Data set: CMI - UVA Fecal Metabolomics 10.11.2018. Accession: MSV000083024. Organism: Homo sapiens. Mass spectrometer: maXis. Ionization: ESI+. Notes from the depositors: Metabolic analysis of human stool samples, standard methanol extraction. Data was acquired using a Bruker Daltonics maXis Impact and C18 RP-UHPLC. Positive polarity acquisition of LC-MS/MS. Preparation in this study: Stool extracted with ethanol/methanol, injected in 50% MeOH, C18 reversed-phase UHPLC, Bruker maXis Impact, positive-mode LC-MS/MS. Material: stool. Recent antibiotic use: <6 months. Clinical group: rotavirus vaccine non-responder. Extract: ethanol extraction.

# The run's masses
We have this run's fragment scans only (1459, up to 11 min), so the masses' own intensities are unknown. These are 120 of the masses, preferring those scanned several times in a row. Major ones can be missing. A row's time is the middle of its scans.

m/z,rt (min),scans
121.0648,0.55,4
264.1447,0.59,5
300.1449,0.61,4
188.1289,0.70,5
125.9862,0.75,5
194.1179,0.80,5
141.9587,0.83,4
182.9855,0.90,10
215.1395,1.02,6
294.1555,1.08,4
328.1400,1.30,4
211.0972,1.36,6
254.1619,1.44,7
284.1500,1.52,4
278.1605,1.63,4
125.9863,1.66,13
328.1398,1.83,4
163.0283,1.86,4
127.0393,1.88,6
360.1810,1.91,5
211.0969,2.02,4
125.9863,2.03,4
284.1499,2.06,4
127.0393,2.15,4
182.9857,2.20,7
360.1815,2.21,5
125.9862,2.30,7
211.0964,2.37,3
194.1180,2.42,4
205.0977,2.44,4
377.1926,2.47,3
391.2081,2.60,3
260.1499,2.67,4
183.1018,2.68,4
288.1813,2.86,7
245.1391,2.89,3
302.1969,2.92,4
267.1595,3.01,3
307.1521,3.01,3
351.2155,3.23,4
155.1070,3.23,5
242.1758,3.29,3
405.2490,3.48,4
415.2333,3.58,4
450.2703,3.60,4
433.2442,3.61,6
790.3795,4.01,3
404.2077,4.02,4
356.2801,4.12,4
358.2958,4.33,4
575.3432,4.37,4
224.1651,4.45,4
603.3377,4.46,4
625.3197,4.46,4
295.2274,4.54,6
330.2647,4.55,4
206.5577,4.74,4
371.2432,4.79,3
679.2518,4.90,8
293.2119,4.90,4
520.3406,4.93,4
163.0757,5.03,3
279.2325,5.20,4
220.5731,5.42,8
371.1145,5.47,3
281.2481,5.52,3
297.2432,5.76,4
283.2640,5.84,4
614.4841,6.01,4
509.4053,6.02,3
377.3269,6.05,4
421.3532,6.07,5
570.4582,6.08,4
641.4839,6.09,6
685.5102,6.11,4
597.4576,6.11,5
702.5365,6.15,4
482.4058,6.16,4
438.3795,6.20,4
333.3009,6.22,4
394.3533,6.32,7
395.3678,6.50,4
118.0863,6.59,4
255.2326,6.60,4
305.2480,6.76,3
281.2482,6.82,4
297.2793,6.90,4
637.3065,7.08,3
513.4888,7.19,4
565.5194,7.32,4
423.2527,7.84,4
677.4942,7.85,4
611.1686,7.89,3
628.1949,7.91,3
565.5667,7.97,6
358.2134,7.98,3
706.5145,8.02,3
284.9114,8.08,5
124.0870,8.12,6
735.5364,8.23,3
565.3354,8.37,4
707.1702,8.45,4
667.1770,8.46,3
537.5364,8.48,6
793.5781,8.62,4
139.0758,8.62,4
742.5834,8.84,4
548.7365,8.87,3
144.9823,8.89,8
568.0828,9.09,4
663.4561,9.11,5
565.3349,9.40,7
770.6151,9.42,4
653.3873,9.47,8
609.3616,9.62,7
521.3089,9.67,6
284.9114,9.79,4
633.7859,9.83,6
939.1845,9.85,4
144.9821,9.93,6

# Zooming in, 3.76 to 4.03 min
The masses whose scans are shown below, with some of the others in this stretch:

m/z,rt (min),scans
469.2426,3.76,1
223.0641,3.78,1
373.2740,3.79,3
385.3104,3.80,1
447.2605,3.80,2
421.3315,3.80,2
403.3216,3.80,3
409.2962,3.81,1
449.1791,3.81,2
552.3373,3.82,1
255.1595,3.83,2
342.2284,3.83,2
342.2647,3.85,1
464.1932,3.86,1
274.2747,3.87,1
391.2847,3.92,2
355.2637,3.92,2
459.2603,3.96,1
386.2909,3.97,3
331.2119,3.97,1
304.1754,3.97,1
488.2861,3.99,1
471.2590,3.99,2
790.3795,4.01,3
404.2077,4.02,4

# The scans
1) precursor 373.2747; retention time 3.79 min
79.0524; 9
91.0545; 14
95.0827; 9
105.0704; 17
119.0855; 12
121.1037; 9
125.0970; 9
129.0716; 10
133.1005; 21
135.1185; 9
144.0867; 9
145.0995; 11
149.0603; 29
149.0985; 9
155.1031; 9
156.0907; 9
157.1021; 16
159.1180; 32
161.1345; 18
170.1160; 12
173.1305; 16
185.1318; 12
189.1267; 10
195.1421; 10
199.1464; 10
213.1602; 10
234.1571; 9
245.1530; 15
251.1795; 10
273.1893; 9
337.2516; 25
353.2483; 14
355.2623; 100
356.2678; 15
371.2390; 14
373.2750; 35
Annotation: Ion formula C24H37O3+; adduct and structure open. Confidence 1.00.
Annotated peaks:
91.0545 C7H7+
105.0704 C8H9+
119.0855 C9H11+
125.0970 C8H13O+
133.1005 C10H13+
149.0603 C9H9O2+
157.1021 C12H13+
185.1318 C14H17+
189.1267 C13H17O+
245.1530 C16H21O2+
355.2623 C24H35O2+
373.2750 C24H37O3+ (precursor)

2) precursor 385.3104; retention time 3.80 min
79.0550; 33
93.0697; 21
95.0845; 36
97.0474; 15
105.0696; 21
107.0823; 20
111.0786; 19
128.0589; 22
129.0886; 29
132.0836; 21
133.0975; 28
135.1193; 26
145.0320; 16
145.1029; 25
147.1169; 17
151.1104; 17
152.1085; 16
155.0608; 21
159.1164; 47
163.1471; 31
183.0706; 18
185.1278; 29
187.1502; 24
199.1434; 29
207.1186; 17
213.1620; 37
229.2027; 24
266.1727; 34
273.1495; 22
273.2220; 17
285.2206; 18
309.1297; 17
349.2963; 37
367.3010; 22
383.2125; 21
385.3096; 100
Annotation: Ion formula C26H41O2+; adduct and structure open. A better scan would help confirm this. Much of the strong signal is not assigned to this ion.

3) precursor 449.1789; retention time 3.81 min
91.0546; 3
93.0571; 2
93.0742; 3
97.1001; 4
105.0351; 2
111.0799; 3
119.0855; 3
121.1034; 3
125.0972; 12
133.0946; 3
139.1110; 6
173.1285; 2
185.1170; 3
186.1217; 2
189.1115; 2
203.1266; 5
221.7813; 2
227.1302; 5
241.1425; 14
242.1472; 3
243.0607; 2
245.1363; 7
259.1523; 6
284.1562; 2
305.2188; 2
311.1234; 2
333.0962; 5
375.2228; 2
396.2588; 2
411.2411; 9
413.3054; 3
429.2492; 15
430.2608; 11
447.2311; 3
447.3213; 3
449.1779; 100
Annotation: Best ion formula, uncertain: C21H30NaO9+. A better scan would help confirm this.

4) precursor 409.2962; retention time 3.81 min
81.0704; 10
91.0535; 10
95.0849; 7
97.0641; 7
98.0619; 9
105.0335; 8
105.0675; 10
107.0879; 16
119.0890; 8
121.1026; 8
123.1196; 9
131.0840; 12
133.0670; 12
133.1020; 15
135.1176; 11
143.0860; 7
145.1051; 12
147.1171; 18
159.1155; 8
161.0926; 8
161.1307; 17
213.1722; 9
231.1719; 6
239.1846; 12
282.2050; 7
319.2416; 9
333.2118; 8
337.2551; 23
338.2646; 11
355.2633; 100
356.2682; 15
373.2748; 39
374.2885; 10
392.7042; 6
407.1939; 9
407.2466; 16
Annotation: Ion formula C24H41O5+; adduct and structure open. Confidence 0.99.
Annotated peaks:
81.0704 C6H9+
91.0535 C7H7+
95.0849 C7H11+
97.0641 C6H9O+
105.0335 C7H5O+
133.1020 C10H13+
135.1176 C10H15+
143.0860 C11H11+
147.1171 C11H15+
319.2416 C24H31+
355.2633 C24H35O2+
373.2748 C24H37O3+
Candidates for C24H40O5 [M+H]+, with the chance of each:
Muricholic acid, CC(CCC(=O)O)C1CCC2C3C(O)C(O)C4CC(O)CCC4(C)C3CCC12C (0.07)
cholic acid, CC(CCC(=O)O)C1CCC2C3C(O)CC4CC(O)CCC4(C)C3CC(O)C12C (0.06)
something else (0.87)

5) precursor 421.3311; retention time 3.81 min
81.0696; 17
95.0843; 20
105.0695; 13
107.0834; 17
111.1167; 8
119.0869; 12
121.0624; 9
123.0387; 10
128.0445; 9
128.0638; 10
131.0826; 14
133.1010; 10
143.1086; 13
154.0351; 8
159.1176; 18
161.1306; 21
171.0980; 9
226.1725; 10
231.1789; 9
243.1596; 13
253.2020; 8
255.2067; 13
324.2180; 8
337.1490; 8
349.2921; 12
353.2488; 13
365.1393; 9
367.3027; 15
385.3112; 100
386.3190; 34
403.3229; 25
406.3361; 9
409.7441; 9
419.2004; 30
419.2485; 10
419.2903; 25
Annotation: Best ion formula, uncertain: C26H45O4+.

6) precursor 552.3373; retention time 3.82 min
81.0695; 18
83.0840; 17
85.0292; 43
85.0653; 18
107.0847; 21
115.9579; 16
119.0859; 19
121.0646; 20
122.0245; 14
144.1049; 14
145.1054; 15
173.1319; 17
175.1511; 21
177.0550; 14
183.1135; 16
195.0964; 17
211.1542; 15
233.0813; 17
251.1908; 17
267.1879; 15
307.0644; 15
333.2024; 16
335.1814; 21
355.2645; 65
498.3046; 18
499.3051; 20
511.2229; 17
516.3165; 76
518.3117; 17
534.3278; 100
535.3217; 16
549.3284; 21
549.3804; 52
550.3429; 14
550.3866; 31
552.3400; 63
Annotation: Losses from the precursor: 3 H2O to 498.3046. By mass alone: 121.0646 C8H9O+, 119.0859 C9H11+, 81.0695 C6H9+.

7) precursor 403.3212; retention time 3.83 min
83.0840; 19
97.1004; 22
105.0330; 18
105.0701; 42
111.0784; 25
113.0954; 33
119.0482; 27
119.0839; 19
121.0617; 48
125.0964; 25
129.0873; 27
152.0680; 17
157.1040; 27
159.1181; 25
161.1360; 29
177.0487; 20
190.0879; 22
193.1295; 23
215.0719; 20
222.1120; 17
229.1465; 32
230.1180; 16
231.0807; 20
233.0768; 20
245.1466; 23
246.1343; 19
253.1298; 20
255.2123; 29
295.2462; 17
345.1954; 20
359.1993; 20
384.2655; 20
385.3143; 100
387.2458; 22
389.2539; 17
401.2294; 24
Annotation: Best ion formula, uncertain: C26H43O3+. Much of the strong signal is not assigned to this ion.

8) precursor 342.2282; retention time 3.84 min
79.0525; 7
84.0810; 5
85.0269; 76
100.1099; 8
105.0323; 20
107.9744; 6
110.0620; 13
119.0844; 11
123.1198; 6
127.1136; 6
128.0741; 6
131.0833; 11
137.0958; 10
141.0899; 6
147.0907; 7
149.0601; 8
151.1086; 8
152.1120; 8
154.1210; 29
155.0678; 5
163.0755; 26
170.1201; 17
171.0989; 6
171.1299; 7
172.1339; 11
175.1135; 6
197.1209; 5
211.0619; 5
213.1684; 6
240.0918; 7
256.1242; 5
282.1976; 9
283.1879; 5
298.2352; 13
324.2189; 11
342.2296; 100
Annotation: Best ion formula, uncertain: C18H32NO5+. A better scan would help confirm this.

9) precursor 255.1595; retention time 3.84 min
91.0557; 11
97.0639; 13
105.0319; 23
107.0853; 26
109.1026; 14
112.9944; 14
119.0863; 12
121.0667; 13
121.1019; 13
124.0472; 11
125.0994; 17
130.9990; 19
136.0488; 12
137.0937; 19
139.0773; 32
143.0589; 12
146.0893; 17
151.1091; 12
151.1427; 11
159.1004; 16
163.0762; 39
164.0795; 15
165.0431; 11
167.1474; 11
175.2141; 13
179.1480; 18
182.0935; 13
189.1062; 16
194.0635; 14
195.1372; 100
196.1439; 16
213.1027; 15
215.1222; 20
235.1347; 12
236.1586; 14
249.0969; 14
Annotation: Best ion formula, uncertain: C14H23O4+. Much of the strong signal is not assigned to this ion.

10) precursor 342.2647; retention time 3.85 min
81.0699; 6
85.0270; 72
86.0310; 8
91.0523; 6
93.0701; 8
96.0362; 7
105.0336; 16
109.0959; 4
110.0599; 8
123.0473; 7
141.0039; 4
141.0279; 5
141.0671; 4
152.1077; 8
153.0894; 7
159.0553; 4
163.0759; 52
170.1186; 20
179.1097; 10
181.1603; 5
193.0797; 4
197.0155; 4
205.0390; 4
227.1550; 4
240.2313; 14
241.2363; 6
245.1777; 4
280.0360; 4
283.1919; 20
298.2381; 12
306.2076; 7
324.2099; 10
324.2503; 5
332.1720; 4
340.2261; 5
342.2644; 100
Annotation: Best ion formula, uncertain: C19H36NO4+.

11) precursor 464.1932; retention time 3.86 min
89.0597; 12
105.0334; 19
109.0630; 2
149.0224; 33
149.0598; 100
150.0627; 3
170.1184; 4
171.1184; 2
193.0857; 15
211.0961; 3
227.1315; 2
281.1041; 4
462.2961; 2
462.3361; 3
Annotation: C23H30NO9+; most likely C23H26O9 as [M+NH4]+. No structure assigned. Confidence 0.96. Class: Benzene and substituted derivatives.
Annotated peaks:
89.0597 C4H9O2+
105.0334 C7H5O+
149.0224 C8H5O3+
149.0598 C9H9O2+
170.1184 C9H16NO2+
193.0857 C11H13O3+
Candidates for C23H26O9 [M+NH4]+, with the chance of each:
O=C(OCCOCCOC(=O)c1ccccc1C(=O)OCCOCCO)c1ccccc1 (in silico) (0.23)
something else (0.77)

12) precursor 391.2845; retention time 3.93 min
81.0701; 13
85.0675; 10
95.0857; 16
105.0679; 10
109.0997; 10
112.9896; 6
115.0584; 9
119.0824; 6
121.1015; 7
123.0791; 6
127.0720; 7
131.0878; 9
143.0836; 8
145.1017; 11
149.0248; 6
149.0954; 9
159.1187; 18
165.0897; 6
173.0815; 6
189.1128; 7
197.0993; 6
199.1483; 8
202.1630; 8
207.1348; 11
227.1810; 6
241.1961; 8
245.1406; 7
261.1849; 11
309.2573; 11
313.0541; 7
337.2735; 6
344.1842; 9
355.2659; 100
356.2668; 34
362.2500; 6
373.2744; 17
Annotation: Best ion formula, uncertain: C24H39O4+.

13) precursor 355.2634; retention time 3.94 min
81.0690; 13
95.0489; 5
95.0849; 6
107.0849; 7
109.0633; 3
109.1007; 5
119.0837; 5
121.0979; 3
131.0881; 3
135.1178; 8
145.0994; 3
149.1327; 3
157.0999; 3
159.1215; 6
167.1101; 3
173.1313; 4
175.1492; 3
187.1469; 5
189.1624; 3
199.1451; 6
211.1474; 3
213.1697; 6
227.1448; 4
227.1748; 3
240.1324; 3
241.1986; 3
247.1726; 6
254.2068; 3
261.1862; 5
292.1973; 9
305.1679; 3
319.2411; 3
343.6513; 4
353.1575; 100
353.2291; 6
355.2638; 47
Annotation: Ion formula C24H35O2+; adduct and structure open. A better scan would help confirm this. Much of the strong signal is not assigned to this ion.

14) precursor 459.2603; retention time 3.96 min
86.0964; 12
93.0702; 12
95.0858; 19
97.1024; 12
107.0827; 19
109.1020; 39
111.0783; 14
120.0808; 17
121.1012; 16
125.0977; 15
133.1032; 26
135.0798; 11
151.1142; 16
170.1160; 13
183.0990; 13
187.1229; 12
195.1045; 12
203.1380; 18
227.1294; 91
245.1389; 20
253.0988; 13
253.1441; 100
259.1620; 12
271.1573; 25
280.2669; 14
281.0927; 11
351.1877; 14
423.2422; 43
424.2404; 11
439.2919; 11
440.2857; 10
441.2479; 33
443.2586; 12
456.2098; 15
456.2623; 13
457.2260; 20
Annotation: Losses from the precursor: H2O to 441.2479. By mass alone: 121.1012 C9H13+, 120.0808 C8H10N+, 95.0858 C7H11+, 93.0702 C7H9+, 86.0964 C5H12N+. Possible markers: 120.0808 (phenylalanine immonium).

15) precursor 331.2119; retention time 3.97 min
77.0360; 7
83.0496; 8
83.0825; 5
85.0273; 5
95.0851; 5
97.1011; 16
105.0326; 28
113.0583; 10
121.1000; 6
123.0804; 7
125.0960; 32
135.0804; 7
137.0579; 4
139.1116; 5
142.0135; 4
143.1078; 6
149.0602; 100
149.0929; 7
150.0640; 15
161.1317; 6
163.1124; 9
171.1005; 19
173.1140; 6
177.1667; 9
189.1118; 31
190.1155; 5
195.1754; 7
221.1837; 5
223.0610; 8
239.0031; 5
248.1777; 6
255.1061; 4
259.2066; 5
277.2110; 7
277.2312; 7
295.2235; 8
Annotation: Best ion formula, uncertain: C17H31O6+. Confidence 0.59.
Annotated peaks:
83.0496 C5H7O+
95.0851 C7H11+
97.1011 C7H13+
105.0326 C7H5O+
123.0804 C8H11O+
125.0960 C8H13O+
135.0804 C9H11O+
139.1116 C9H15O+
149.0602 C9H9O2+
161.1317 C12H17+
163.1124 C11H15O+
189.1118 C9H17O4+
195.1754 C13H23O+

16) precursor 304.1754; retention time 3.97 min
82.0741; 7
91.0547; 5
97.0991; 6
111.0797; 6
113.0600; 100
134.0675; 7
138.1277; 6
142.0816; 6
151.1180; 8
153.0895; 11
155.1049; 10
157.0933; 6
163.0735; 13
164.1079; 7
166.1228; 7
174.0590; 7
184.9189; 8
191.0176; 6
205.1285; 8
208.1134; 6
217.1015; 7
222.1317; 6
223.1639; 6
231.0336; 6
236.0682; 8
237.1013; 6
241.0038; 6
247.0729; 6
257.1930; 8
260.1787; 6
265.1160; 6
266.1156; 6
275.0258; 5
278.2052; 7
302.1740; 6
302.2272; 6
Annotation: Best ion formula, uncertain: C14H26NO6+. A better scan would help confirm this. Confidence 0.82.
Annotated peaks:
91.0547 C7H7+
111.0797 C7H11O+
113.0600 C6H9O2+
138.1277 C9H16N+
164.1079 C10H14NO+
166.1228 C10H16NO+

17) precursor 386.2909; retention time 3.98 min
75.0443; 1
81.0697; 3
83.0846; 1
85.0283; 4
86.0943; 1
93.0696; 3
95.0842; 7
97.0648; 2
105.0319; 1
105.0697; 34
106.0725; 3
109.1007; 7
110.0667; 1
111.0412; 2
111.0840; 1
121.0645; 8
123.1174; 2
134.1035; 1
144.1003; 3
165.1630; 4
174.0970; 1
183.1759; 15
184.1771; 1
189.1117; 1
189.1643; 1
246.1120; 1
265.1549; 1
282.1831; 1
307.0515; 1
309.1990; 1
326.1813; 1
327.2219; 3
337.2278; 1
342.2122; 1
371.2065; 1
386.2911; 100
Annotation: Ion formula C21H40NO5+; adduct and structure open. Confidence 0.95.
Annotated peaks:
81.0697 C6H9+
85.0283 C4H5O2+
93.0696 C7H9+
97.0648 C6H9O+
105.0697 C8H9+
109.1007 C8H13+
121.0645 C8H9O+
123.1174 C9H15+
165.1630 C12H21+
386.2911 C21H40NO5+ (precursor)

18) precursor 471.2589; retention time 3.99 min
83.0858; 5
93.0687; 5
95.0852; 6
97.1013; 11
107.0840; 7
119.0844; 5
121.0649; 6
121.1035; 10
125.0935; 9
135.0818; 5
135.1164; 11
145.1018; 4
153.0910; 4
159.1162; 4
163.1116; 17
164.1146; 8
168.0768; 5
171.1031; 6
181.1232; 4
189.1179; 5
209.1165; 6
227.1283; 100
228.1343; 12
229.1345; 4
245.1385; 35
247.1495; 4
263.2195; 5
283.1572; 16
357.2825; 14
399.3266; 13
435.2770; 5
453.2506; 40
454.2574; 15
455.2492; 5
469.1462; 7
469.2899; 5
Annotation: Best ion formula, uncertain: C24H39O9+. Confidence 0.61.
Annotated peaks:
83.0858 C6H11+
95.0852 C7H11+
97.1013 C7H13+
121.0649 C8H9O+
135.1164 C10H15+
145.1018 C11H13+
153.0910 C9H13O2+
163.1116 C11H15O+
181.1232 C11H17O2+
209.1165 C12H17O3+
227.1283 C12H19O4+
245.1385 C12H21O5+
454.2574 C24H38O8+•

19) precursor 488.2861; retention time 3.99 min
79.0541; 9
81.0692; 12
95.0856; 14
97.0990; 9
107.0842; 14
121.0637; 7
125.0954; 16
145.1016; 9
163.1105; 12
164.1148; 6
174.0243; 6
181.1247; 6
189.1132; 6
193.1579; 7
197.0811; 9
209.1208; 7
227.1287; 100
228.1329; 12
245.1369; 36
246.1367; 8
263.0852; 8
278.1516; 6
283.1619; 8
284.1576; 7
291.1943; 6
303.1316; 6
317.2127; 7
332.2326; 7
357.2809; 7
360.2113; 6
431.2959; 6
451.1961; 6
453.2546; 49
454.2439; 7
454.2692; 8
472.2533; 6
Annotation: Best ion formula, uncertain: C24H42NO9+. Another ion of the same compound would help confirm this. Confidence 0.75.
Annotated peaks:
79.0541 C6H7+
81.0692 C6H9+
95.0856 C7H11+
125.0954 C8H13O+
145.1016 C11H13+
174.0243 C2H8NO8+
193.1579 C13H21O+
197.0811 C10H13O4+
227.1287 C12H19O4+
454.2439 C23H36NO8+
472.2533 C23H38NO9+

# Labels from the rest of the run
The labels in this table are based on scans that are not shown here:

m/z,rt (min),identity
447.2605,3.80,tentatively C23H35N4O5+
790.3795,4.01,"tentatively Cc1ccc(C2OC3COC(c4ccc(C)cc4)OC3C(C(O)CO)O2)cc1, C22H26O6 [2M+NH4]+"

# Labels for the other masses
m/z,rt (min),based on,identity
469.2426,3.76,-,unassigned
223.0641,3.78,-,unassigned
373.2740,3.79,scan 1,C24H37O3+
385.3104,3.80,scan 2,probably C26H41O2+ (the spectrum may be mixed)
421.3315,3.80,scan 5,tentatively C26H45O4+
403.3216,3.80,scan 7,tentatively C26H43O3+ (the spectrum may be mixed)
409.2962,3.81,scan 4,C24H41O5+
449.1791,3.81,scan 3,tentatively C21H30NaO9+
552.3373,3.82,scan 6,unassigned
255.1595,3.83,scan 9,tentatively C14H23O4+ (the spectrum may be mixed)
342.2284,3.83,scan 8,tentatively C18H32NO5+
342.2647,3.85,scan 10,tentatively C19H36NO4+
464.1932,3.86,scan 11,probably C23H26O9 [M+NH4]+
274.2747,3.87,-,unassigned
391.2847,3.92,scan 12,tentatively C24H39O4+
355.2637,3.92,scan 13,probably C24H35O2+ (the spectrum may be mixed)
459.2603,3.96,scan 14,unassigned
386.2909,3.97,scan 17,C21H40NO5+
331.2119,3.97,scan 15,tentatively C17H31O6+
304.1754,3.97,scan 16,tentatively C14H26NO6+
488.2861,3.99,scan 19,tentatively C24H42NO9+
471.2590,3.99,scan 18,tentatively C24H39O9+
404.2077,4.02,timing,probably [M+NH4]+ of the molecule that gives 790.3795 (C22H26O6)

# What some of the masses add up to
- At 4.01 min, 2 masses probably come from one molecule, tentatively Cc1ccc(C2OC3COC(c4ccc(C)cc4)OC3C(C(O)CO)O2)cc1 (C22H26O6): 790.3795 [2M+NH4]+ and 404.2077 [M+NH4]+.